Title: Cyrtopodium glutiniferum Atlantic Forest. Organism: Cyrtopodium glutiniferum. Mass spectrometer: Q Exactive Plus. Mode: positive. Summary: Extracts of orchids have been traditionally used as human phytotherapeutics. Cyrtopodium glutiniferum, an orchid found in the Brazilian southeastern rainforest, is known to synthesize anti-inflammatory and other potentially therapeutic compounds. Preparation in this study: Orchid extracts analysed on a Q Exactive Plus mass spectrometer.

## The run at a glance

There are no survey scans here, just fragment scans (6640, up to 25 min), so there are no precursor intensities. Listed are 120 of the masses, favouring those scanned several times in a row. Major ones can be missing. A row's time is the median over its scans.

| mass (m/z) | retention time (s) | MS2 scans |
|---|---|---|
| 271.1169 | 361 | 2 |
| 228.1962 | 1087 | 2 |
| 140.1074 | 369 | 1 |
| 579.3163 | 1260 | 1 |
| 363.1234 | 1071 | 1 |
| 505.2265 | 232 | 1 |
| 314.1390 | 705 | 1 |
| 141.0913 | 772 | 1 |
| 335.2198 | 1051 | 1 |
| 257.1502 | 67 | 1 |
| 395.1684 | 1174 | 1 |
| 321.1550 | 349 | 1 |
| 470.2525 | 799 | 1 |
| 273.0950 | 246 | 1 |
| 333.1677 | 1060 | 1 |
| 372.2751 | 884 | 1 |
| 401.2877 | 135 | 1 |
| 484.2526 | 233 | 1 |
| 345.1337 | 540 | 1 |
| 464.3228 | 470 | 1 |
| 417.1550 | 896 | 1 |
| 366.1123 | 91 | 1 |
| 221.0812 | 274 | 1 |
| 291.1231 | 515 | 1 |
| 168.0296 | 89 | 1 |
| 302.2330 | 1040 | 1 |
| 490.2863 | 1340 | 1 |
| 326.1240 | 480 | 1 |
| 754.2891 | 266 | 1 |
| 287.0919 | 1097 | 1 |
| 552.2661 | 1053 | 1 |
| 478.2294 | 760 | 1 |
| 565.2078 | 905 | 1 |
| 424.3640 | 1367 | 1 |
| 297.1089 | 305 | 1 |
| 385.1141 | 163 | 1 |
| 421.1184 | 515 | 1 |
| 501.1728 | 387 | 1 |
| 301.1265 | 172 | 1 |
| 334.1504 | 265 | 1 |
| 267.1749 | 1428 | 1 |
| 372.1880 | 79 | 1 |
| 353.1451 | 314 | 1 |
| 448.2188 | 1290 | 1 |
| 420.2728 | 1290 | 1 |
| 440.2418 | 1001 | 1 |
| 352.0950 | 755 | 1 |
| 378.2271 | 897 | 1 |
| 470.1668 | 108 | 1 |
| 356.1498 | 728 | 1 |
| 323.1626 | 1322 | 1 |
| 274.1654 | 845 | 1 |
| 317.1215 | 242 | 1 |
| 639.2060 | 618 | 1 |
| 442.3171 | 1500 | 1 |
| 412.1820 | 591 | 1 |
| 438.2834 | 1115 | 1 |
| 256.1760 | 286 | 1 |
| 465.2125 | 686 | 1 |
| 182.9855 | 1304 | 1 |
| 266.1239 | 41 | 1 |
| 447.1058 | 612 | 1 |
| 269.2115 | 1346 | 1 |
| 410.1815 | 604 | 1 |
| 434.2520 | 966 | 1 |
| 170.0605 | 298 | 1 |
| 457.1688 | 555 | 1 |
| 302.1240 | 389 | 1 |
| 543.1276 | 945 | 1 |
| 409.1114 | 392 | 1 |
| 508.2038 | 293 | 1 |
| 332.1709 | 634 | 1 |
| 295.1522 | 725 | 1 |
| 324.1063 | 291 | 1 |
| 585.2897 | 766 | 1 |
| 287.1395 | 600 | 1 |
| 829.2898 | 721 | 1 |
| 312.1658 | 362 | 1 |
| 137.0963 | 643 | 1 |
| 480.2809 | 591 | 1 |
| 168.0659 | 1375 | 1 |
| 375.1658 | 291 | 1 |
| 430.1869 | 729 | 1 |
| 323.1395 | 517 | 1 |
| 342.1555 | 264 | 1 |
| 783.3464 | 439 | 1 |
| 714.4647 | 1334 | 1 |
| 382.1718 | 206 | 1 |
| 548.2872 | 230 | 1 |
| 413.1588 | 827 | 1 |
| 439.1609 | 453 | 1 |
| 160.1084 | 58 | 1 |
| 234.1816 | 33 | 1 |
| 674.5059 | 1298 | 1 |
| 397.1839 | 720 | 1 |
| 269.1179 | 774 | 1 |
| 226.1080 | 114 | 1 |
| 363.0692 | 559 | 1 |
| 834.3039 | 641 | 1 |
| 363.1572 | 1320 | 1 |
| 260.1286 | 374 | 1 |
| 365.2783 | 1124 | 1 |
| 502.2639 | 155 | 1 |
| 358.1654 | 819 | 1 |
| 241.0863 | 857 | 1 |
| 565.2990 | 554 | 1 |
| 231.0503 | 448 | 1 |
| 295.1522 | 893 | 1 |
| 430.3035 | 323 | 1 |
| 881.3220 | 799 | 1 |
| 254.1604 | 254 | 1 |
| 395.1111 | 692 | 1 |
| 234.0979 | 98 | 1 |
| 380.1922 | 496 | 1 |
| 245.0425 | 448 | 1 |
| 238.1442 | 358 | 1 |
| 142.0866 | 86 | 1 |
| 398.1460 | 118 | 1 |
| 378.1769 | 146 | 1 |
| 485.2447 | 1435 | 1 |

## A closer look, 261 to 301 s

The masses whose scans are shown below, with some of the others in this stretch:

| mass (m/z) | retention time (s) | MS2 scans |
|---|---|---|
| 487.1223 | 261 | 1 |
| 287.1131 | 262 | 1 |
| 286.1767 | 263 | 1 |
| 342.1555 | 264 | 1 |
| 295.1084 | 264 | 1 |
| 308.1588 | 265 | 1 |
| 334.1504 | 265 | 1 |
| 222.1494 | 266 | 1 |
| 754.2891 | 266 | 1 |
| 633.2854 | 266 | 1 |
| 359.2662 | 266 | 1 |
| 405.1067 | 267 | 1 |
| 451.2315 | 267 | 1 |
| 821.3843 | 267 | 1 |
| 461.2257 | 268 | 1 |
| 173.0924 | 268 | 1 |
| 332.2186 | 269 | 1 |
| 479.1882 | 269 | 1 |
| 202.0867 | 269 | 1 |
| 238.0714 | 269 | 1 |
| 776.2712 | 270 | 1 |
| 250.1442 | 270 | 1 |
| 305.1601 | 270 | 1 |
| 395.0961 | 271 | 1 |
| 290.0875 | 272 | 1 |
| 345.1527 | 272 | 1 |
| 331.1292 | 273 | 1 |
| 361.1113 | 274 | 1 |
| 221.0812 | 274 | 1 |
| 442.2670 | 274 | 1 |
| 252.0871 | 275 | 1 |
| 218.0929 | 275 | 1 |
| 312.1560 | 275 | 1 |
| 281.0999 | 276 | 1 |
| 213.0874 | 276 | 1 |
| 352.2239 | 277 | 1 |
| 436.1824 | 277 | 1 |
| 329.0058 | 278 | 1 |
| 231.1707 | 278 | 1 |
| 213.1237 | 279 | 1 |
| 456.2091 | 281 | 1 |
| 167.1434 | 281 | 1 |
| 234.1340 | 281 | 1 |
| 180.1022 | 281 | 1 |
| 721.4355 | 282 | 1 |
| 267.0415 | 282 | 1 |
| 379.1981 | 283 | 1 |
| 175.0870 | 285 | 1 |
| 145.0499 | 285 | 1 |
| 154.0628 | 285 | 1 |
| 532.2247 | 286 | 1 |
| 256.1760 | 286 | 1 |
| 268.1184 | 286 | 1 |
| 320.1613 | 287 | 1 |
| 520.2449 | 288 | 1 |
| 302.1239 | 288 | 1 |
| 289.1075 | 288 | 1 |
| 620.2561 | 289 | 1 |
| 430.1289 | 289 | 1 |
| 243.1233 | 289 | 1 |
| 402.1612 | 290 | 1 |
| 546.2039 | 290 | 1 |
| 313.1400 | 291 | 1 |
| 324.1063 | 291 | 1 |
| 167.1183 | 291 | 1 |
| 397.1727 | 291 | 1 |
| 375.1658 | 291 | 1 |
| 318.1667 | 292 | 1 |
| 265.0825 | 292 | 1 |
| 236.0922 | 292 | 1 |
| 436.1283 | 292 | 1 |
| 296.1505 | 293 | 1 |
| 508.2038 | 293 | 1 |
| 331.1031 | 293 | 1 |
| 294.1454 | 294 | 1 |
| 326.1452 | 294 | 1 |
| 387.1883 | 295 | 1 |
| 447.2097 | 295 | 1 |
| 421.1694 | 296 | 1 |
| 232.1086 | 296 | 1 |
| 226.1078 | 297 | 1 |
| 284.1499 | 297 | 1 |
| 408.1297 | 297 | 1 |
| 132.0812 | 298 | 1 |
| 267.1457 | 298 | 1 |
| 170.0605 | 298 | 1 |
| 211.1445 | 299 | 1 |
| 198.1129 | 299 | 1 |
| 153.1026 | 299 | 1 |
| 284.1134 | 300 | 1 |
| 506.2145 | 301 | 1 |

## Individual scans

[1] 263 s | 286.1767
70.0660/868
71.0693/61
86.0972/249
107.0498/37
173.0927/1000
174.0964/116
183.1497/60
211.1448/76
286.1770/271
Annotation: [M+H]+ of C13H23N3O4; a weak lead is Ile-Pro-Gly, CCC(C)C(N)C(=O)N1CCCC1C(=O)NCC(=O)O or something close to it. Estimated probability 0.51. Likely class: Carboxylic acids and derivatives.
Fragment ions:
70.0660 C4H8N+
86.0972 C5H12N+
173.0927 C7H13N2O3+
183.1497 C10H19N2O+
211.1448 C11H19N2O2+ (C2H5NO2 lost)
286.1770 precursor

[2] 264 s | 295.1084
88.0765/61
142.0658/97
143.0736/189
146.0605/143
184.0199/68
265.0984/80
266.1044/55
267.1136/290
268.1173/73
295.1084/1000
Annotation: C17H15N2O3+; most likely C17H14N2O3 as [M+H]+. No structure assigned. Estimated probability 0.92.
Fragment ions:
142.0658 C10H8N+
143.0736 C10H9N+•
146.0605 C9H8NO+
265.0984 C16H13N2O2+ (CH2O lost)
267.1136 C16H15N2O2+ (CO lost)
295.1084 precursor

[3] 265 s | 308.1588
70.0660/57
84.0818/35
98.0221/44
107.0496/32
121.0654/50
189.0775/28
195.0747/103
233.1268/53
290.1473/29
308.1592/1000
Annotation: Appears at about the same time as scan 1, and the two masses fit one molecule, C13H23N3O4, as [M+H]+ there and [M+Na]+ here. So this ion is probably C13H23N3NaO4+.
Fragment ions:
70.0660 C4H8N+
84.0818 C5H10N+
98.0221 C2H5NNaO2+
107.0496 C7H7O+
121.0654 C8H9O+
189.0775 C9H12NNaO2+•
195.0747 C7H12N2NaO3+
233.1268 C11H18N2NaO2+ (C2H5NO2 lost)
308.1592 precursor

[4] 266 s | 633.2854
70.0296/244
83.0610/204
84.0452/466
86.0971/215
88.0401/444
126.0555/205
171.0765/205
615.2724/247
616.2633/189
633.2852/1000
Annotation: C24H41N8O12+; most likely C24H40N8O12 as [M+H]+. No structure assigned. Estimated probability 0.99.
Fragment ions:
70.0296 C3H4NO+
83.0610 C4H7N2+
84.0452 C4H6NO+
86.0971 C5H12N+
88.0401 C3H6NO2+
126.0555 C6H8NO2+
171.0765 C7H11N2O3+
633.2852 precursor

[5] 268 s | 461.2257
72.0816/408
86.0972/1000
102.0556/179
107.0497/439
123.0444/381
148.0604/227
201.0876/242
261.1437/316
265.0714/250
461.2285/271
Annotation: C19H33N4O9+; most likely C19H32N4O9 as [M+H]+. No structure assigned. Estimated probability 0.95. Likely class: Polypeptides.
Fragment ions:
72.0816 C4H10N+
86.0972 C5H12N+
102.0556 C4H8NO2+
107.0497 C7H7O+
123.0444 C7H7O2+
148.0604 C5H10NO4+
201.0876 C8H13N2O4+
461.2285 precursor

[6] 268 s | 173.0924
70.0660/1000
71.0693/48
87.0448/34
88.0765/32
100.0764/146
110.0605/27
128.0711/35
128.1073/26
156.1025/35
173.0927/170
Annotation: The ion is C7H13N2O3+. Estimated probability 0.99. Likely class: Carboxylic acids and derivatives.
Fragment ions:
70.0660 C4H8N+
100.0764 C5H10NO+ (C2H3NO2 lost)
173.0927 precursor

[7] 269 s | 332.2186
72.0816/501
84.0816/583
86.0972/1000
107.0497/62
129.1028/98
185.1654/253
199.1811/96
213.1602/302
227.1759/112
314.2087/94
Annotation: C15H30N3O5+; most likely C15H29N3O5 as [M+H]+. No structure assigned. Estimated probability 0.96.
Candidates for C15H29N3O5 [M+H]+, with the chance of each:
Leu-Val-Thr, CC(C)CC(N)C(=O)NC(C(=O)NC(C(=O)O)C(C)O)C(C)C: 9%
Ile-Val-Thr, CCC(C)C(N)C(=O)NC(C(=O)NC(C(=O)O)C(C)O)C(C)C: 3%
none of these: 88%
Fragment ions:
72.0816 C4H10N+
84.0816 C5H10N+
86.0972 C5H12N+
107.0497 C7H7O+
129.1028 C6H13N2O+
185.1654 C10H21N2O+
199.1811 C11H23N2O+
213.1602 C11H21N2O2+
227.1759 C12H23N2O2+
314.2087 C15H28N3O4+ (H2O lost)

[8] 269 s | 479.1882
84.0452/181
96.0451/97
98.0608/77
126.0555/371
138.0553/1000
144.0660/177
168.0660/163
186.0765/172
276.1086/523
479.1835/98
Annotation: The ion is C19H31N2O12+. Estimated probability 1.00.
Fragment ions:
84.0452 C4H6NO+
96.0451 C5H6NO+
98.0608 C5H8NO+
126.0555 C6H8NO2+
138.0553 C7H8NO2+
144.0660 C6H10NO3+
168.0660 C8H10NO3+
186.0765 C8H12NO4+
276.1086 C11H18NO7+

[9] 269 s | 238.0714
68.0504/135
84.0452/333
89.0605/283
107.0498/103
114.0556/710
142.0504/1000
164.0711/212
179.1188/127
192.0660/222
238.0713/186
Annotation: C11H12NO5+; most likely C11H11NO5 as [M+H]+. No structure assigned. Estimated probability 0.95. Likely class: Carboxylic acids and derivatives.
Candidates for C11H11NO5 [M+H]+, with the chance of each:
O=C(CN1C(=O)CCC1C(=O)O)c1ccco1: 43%
none of these: 57%
Fragment ions:
68.0504 C4H6N+
84.0452 C4H6NO+
107.0498 C7H7O+
114.0556 C5H8NO2+
142.0504 C6H8NO3+ (C5H4O2 lost)
164.0711 C9H10NO2+ (C2H2O3 lost)
192.0660 C10H10NO3+ (CH2O2 lost)
238.0713 precursor

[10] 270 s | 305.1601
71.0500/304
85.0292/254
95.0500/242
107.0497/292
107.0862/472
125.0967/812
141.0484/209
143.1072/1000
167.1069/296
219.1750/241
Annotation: Best ion formula, uncertain: C14H25O7+. Estimated probability 0.65.
Fragment ions:
71.0500 C4H7O+
85.0292 C4H5O2+
95.0500 C6H7O+
107.0497 C7H7O+
107.0862 C8H11+
125.0967 C8H13O+
143.1072 C8H15O2+
167.1069 C10H15O2+

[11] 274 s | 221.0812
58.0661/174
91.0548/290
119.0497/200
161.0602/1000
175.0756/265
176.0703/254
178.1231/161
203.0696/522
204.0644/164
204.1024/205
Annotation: The ion is C12H13O4+. Estimated probability 1.00.
Fragment ions:
91.0548 C7H7+
119.0497 C8H7O+
161.0602 C10H9O2+ (C2H4O2 lost)
175.0756 C11H11O2+ (CH2O2 lost)

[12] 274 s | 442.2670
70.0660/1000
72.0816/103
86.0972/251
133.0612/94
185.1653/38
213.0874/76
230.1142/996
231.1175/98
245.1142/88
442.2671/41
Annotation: C20H36N5O6+; most likely C20H35N5O6 as [M+H]+. No structure assigned. Estimated probability 0.99.
Candidates for C20H35N5O6 [M+H]+, with the chance of each:
CC(C)CC(N)C(=O)NC(C(=O)N1CCCC1C(=O)NC(CC(N)=O)C(=O)O)C(C)C (in silico): 7%
CCC(C)C(N)C(=O)NC(C(=O)N1CCCC1C(=O)NC(CC(N)=O)C(=O)O)C(C)C (in silico): 4%
none of these: 89%
Fragment ions:
70.0660 C4H8N+
72.0816 C4H10N+
86.0972 C5H12N+
133.0612 C4H9N2O3+
213.0874 C9H13N2O4+
230.1142 C9H16N3O4+
245.1142 C10H17N2O5+
442.2671 precursor

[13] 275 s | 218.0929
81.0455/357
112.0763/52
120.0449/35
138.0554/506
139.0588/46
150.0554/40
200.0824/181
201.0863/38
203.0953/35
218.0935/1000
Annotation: C11H12N3O2+; most likely C11H11N3O2 as [M+H]+. No structure assigned. Estimated probability 0.99.
Fragment ions:
81.0455 C4H5N2+
120.0449 C7H6NO+ (C4H6N2O lost)
138.0554 C7H8NO2+ (C4H4N2 lost)
150.0554 C8H8NO2+ (C3H4N2 lost)
200.0824 C11H10N3O+ (H2O lost)
218.0935 precursor

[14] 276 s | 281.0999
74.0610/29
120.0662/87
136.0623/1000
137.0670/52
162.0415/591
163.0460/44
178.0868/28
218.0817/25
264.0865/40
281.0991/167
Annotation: C10H13N6O4+; most likely C10H12N6O4 as [M+H]+. No structure assigned. Estimated probability 0.99.
Candidates for C10H12N6O4 [M+H]+, with the chance of each:
3-hydroxy-2-(7H-purin-6-ylcarbamoylamino)butanoic acid, CC(O)C(NC(=O)Nc1ncnc2nc[nH]c12)C(=O)O: 61%
none of these: 39%
Fragment ions:
120.0662 C4H10NO3+
136.0623 C5H6N5+
162.0415 C6H4N5O+
281.0991 precursor

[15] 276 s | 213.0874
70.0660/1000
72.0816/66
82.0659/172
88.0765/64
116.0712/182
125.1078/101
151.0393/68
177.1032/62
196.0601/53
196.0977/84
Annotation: The ion is C9H13N2O4+. Estimated probability 0.98.
Fragment ions:
70.0660 C4H8N+
72.0816 C4H10N+
82.0659 C5H8N+
88.0765 C4H10NO+
116.0712 C5H10NO2+ (C4H3NO2 lost)
125.1078 C7H13N2+ (C2O4 lost)
151.0393 C8H7O3+ (CH6N2O lost)

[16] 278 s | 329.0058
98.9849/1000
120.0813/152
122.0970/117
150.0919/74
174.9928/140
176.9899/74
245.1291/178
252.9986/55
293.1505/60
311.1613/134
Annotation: Low-mass fragments fit 122.0970 C8H12N+, 120.0813 C8H10N+. Commonly read as 120.0813 (phenylalanine immonium), though other structures fit. No confident formula. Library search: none.

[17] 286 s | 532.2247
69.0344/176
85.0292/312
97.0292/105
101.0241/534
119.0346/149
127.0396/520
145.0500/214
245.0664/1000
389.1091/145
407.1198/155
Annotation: C20H38NO15+; most likely C20H34O15 as [M+NH4]+. No structure assigned. Estimated probability 0.99.
Fragment ions:
69.0344 C4H5O+
85.0292 C4H5O2+
97.0292 C5H5O2+
101.0241 C4H5O3+
119.0346 C4H7O4+
127.0396 C6H7O3+
145.0500 C6H9O4+
245.0664 C10H13O7+

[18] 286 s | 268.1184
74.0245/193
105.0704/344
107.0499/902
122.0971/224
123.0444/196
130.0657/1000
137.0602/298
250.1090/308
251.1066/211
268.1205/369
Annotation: C13H18NO5+; most likely C13H17NO5 as [M+H]+. No structure assigned. Estimated probability 0.94.
Fragment ions:
74.0245 C2H4NO2+
105.0704 C8H9+
107.0499 C7H7O+
122.0971 C8H12N+
123.0444 C7H7O2+
130.0657 C9H8N+
137.0602 C8H9O2+
250.1090 C13H16NO4+ (H2O lost)
268.1205 precursor

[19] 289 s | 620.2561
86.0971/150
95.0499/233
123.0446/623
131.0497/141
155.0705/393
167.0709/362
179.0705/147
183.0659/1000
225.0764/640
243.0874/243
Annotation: C27H42NO15+; most likely C27H38O15 as [M+NH4]+. No structure assigned. Estimated probability 0.98.
Candidates for C27H38O15 [M+NH4]+, with the chance of each:
COc1cc(C(O)C(CO)Oc2c(OC)cc(C(O)C(O)CO)cc2OC)ccc1OC1OC(CO)C(O)C(O)C1O (in silico): 9%
COc1cc(C(OC2OC(CO)C(O)C(O)C2O)C(CO)Oc2c(OC)cc(C(O)C(O)CO)cc2OC)ccc1O (in silico): 5%
none of these: 86%
Fragment ions:
95.0499 C6H7O+
123.0446 C7H7O2+
131.0497 C9H7O+
155.0705 C8H11O3+
167.0709 C9H11O3+
179.0705 C10H11O3+
183.0659 C9H11O4+
225.0764 C11H13O5+
243.0874 C11H15O6+

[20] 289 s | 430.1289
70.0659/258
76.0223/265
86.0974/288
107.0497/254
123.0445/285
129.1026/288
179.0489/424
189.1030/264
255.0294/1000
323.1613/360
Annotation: C17H24N3O8S+; most likely C17H23N3O8S as [M+H]+. No structure assigned. Estimated probability 0.96. Likely class: Carboxylic acids and derivatives.
Fragment ions:
70.0659 C4H8N+
76.0223 C2H6NS+
86.0974 C5H12N+
107.0497 C7H7O+
123.0445 C7H7O2+
129.1026 C6H13N2O+
179.0489 C5H11N2O3S+
189.1030 C11H13N2O+
323.1613 C16H23N2O5+

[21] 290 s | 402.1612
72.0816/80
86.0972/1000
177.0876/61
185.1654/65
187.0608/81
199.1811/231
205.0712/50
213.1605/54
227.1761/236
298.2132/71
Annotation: Best ion formula, uncertain: C14H28NO12+. Another ion of the same compound would help confirm this. Estimated probability 0.69.
Fragment ions:
72.0816 C4H10N+
86.0972 C5H12N+
187.0608 C8H11O5+
205.0712 C8H13O6+

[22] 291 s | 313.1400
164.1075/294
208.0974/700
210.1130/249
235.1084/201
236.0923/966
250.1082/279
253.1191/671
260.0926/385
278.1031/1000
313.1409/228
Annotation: Best ion formula, uncertain: C14H21N2O6+. Estimated probability 0.76.
Fragment ions:
164.1075 C10H14NO+
208.0974 C11H14NO3+
210.1130 C11H16NO3+
235.1084 C12H15N2O3+ (C2H6O3 lost)
236.0923 C12H14NO4+ (C2H7NO2 lost)
250.1082 C13H16NO4+ (CH5NO2 lost)
253.1191 C12H17N2O4+ (C2H4O2 lost)
260.0926 C14H14NO4+ (2 H2O + NH3 lost)
278.1031 C14H16NO5+ (H2O + NH3 lost)
313.1409 precursor

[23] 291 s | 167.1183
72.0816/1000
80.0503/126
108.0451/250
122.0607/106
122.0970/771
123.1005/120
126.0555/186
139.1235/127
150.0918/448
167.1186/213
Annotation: The ion is C9H15N2O+. Estimated probability 0.98.
Candidates for C9H14N2O [M+H]+, with the chance of each:
NCCCCn1cccc1C=O (in silico): 12%
NCCCCc1ccc(C=O)[nH]1 (in silico): 4%
none of these: 84%
Fragment ions:
72.0816 C4H10N+ (C5H5NO lost)
80.0503 C5H6N+ (C4H9NO lost)
108.0451 C6H6NO+ (C3H9N lost)
122.0607 C7H8NO+ (C2H7N lost)
122.0970 C8H12N+ (CH3NO lost)
139.1235 C8H15N2+ (CO lost)
150.0918 C9H12NO+ (NH3 lost)
167.1186 precursor

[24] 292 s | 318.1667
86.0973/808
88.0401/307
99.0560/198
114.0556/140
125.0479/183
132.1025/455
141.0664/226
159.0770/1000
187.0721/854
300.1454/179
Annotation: C13H24N3O6+; most likely C13H23N3O6 as [M+H]+. No structure assigned. Estimated probability 0.95. Likely class: Polypeptides.
Candidates for C13H23N3O6 [M+H]+, with the chance of each:
Asp-Ala-Leu, CC(C)CC(NC(=O)C(C)NC(=O)C(N)CC(=O)O)C(=O)O: 17%
Asp-Ala-Ile, CCC(C)C(NC(=O)C(C)NC(=O)C(N)CC(=O)O)C(=O)O: 11%
none of these: 72%
Fragment ions:
86.0973 C5H12N+
88.0401 C3H6NO2+
99.0560 C4H7N2O+
114.0556 C5H8NO2+
125.0479 C6H7NO2+•
132.1025 C6H14NO2+
141.0664 C6H9N2O2+
159.0770 C6H11N2O3+
187.0721 C7H11N2O4+

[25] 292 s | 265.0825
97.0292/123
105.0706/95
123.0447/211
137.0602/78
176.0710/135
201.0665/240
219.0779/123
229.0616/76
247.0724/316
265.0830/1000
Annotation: The ion is C12H13N2O5+. Estimated probability 0.99.
Fragment ions:
97.0292 C5H5O2+
105.0706 C8H9+
123.0447 C7H7O2+
137.0602 C8H9O2+
176.0710 C10H10NO2+ (C2H3NO3 lost)
201.0665 C11H9N2O2+ (CH2O2 + H2O lost)
219.0779 C11H11N2O3+ (CH2O2 lost)
229.0616 C12H9N2O3+ (2 H2O lost)
247.0724 C12H11N2O4+ (H2O lost)
265.0830 precursor

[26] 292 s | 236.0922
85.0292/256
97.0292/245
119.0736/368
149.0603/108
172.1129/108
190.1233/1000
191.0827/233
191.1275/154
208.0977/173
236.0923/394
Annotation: Best ion formula, uncertain: C12H14NO4+.

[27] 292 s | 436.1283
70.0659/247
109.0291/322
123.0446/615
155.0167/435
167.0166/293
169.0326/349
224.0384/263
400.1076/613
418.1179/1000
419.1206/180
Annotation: Likely iron adduct ion: FeC16H30NO9+. Estimated probability 0.51.

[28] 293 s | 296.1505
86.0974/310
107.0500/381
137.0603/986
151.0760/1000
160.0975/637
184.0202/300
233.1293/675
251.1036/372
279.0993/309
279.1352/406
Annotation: Best ion formula, uncertain: C15H22NO5+. Possibly formed in the source. Estimated probability 0.57.
Fragment ions:
86.0974 C5H12N+
107.0500 C7H7O+
137.0603 C8H9O2+
151.0760 C9H11O2+
160.0975 C7H14NO3+

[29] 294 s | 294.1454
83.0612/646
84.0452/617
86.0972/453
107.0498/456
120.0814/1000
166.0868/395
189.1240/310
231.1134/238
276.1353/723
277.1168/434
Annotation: The ion is C14H20N3O4+. Estimated probability 1.00. Likely class: Carboxylic acids and derivatives.
Fragment ions:
83.0612 C4H7N2+
84.0452 C4H6NO+
86.0972 C5H12N+
107.0498 C7H7O+
120.0814 C8H10N+
166.0868 C9H12NO2+
189.1240 C8H17N2O3+
231.1134 C13H15N2O2+ (CH5NO2 lost)
276.1353 C14H18N3O3+ (H2O lost)

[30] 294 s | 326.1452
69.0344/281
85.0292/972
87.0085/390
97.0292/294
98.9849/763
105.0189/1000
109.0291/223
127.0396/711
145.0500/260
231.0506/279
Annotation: C12H24NO9+; most likely C12H20O9 as [M+NH4]+. No structure assigned. Estimated probability 0.98. Likely class: Organooxygen compounds.
Candidates for C12H20O9 [M+NH4]+, with the chance of each:
CC(C)OC1OC(COC(=O)CC(=O)O)C(O)C(O)C1O (in silico): 15%
CCCOC1OC(COC(=O)CC(=O)O)C(O)C(O)C1O (in silico): 6%
none of these: 79%
Fragment ions:
69.0344 C4H5O+
85.0292 C4H5O2+
87.0085 C3H3O3+
97.0292 C5H5O2+
105.0189 C3H5O4+
109.0291 C6H5O2+
127.0396 C6H7O3+
145.0500 C6H9O4+
231.0506 C9H11O7+

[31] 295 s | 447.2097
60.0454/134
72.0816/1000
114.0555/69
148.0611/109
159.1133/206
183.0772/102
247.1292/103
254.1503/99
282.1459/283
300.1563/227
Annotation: C18H31N4O9+; most likely C18H30N4O9 as [M+H]+. No structure assigned. Estimated probability 1.00.
Candidates for C18H30N4O9 [M+H]+, with the chance of each:
CC(=O)NC(C)C(=O)NC(CO)C(=O)NC(C(=O)NC(CCC(=O)O)C(=O)O)C(C)C (in silico): 14%
none of these: 86%
Fragment ions:
60.0454 C2H6NO+
72.0816 C4H10N+
114.0555 C5H8NO2+
148.0611 C5H10NO4+
159.1133 C7H15N2O2+
183.0772 C8H11N2O3+
247.1292 C10H19N2O5+
254.1503 C12H20N3O3+
282.1459 C13H20N3O4+
300.1563 C13H22N3O5+

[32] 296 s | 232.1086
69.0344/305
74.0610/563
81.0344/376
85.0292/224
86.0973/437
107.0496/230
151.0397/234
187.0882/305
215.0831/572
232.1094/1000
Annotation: The ion is C12H14N3O2+. Estimated probability 0.94.
Fragment ions:
69.0344 C4H5O+
74.0610 C3H8NO+
81.0344 C5H5O+
85.0292 C4H5O2+
107.0496 C7H7O+
187.0882 C11H11N2O+ (CH3NO lost)
215.0831 C12H11N2O2+ (NH3 lost)
232.1094 precursor

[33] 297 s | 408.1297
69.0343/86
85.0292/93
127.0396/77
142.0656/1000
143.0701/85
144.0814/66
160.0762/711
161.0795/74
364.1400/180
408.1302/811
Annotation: The ion is C19H22NO9+. Estimated probability 0.91.
Fragment ions:
69.0343 C4H5O+
85.0292 C4H5O2+
127.0396 C6H7O3+
142.0656 C10H8N+
144.0814 C10H10N+
160.0762 C10H10NO+
364.1400 C18H22NO7+ (CO2 lost)
408.1302 precursor

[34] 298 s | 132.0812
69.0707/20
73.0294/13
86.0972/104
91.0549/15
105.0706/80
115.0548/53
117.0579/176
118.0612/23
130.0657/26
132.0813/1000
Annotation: The ion is C9H10N+. Estimated probability 1.00. Likely class: Indoles and derivatives.
Fragment ions:
91.0549 C7H7+ (C2H3N lost)
105.0706 C8H9+ (HCN lost)
115.0548 C9H7+ (NH3 lost)
117.0579 C8H7N+•
132.0813 precursor

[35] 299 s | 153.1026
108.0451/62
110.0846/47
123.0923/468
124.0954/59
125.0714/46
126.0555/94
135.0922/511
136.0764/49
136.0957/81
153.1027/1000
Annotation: C8H13N2O+; most likely C8H12N2O as [M+H]+. No structure assigned. Estimated probability 0.92.
Fragment ions:
108.0451 C6H6NO+ (C2H7N lost)
123.0923 C7H11N2+ (CH2O lost)
125.0714 C6H9N2O+ (C2H4 lost)
135.0922 C8H11N2+ (H2O lost)
136.0764 C8H10NO+ (NH3 lost)
153.1027 precursor

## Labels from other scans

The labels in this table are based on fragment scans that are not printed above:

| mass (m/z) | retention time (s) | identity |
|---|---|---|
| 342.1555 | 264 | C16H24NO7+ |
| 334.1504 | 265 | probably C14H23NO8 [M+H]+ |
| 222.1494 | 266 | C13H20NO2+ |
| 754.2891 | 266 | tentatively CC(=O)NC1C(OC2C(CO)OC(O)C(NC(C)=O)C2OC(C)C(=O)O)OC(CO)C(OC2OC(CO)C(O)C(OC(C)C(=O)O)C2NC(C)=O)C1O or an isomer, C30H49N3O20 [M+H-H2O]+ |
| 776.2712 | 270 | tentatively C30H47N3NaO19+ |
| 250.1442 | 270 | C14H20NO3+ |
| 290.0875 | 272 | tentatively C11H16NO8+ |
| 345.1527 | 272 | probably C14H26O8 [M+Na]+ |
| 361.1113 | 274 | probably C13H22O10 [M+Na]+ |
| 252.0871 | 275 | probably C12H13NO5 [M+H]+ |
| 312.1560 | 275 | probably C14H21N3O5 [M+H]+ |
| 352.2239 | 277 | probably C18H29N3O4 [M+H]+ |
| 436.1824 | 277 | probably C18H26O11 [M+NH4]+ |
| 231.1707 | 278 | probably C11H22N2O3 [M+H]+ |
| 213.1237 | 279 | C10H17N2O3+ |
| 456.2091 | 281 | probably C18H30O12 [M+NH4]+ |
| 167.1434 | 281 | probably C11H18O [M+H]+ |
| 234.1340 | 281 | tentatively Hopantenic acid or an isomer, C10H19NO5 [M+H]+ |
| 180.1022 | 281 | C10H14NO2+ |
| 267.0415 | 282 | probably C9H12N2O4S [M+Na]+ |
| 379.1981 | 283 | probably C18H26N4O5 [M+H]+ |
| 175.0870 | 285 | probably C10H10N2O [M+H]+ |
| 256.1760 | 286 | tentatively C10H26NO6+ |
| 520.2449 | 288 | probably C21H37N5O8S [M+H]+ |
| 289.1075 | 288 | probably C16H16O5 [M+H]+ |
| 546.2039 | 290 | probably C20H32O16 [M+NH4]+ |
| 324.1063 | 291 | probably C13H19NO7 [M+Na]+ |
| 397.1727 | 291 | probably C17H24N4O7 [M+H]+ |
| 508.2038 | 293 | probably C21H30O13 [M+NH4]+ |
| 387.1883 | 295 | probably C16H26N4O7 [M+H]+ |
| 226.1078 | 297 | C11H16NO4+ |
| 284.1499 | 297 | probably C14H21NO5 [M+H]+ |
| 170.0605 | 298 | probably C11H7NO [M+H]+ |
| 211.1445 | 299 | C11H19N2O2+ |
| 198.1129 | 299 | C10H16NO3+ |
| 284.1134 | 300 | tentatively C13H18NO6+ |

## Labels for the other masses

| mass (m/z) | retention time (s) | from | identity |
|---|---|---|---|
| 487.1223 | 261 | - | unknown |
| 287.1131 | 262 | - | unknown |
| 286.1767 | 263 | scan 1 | tentatively Ile-Pro-Gly or an isomer, C13H23N3O4 [M+H]+ |
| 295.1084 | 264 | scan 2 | probably C17H14N2O3 [M+H]+ |
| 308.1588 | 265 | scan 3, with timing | probably [M+Na]+ of the molecule that gives 286.1767 (tentatively Ile-Pro-Gly or an isomer) |
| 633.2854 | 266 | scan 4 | probably C24H40N8O12 [M+H]+ |
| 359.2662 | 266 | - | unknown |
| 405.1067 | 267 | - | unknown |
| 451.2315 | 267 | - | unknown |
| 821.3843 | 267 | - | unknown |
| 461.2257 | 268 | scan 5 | probably C19H32N4O9 [M+H]+ |
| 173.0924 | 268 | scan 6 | C7H13N2O3+ |
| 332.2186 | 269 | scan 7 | probably C15H29N3O5 [M+H]+ |
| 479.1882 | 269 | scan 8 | C19H31N2O12+ |
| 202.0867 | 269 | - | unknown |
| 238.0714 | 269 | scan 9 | probably C11H11NO5 [M+H]+ |
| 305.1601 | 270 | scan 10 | tentatively C14H25O7+ |
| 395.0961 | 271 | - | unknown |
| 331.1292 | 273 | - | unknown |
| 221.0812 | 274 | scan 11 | C12H13O4+ |
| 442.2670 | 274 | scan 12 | probably C20H35N5O6 [M+H]+ |
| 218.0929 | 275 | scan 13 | probably C11H11N3O2 [M+H]+ |
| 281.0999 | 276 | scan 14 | probably C10H12N6O4 [M+H]+ |
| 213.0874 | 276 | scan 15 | C9H13N2O4+ |
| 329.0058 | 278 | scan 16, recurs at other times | unknown (perhaps background, or a peak's tail) |
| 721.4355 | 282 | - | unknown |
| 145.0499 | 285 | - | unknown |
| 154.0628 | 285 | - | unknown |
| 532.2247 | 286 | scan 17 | probably C20H34O15 [M+NH4]+ |
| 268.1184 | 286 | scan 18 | probably C13H17NO5 [M+H]+ |
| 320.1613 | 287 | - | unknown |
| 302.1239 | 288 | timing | probably [M+H]+ of the molecule that gives 324.1063 (C13H19NO7) |
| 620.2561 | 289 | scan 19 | probably C27H38O15 [M+NH4]+ |
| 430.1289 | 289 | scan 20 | probably C17H23N3O8S [M+H]+ |
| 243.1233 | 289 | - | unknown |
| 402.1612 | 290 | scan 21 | tentatively C14H28NO12+ |
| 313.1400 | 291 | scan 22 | tentatively C14H21N2O6+ |
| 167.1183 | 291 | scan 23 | C9H15N2O+ |
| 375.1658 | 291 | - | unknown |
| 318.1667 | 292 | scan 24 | probably C13H23N3O6 [M+H]+ |
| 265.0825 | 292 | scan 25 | C12H13N2O5+ |
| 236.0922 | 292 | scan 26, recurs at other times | tentatively C12H14NO4+ (perhaps background, or a peak's tail) |
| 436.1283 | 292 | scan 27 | probably an iron adduct ion |
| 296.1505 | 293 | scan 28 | tentatively C15H22NO5+ |
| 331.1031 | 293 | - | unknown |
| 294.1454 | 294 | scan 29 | C14H20N3O4+ |
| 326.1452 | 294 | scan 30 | probably C12H20O9 [M+NH4]+ |
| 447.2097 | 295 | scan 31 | probably C18H30N4O9 [M+H]+ |
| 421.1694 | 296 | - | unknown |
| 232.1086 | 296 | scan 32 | C12H14N3O2+ |
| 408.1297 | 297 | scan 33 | C19H22NO9+ |
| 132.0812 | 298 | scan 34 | C9H10N+ |
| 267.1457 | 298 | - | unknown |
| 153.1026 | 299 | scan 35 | probably C8H12N2O [M+H]+ |
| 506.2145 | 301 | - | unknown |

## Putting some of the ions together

- At 263 s, 2 masses probably come from one molecule, tentatively Ile-Pro-Gly or an isomer (C13H23N3O4): 286.1767 [M+H]+ and 308.1588 [M+Na]+.
- At 291 s, 2 masses probably come from one molecule, C13H19NO7: 324.1063 [M+Na]+ and 302.1239 [M+H]+.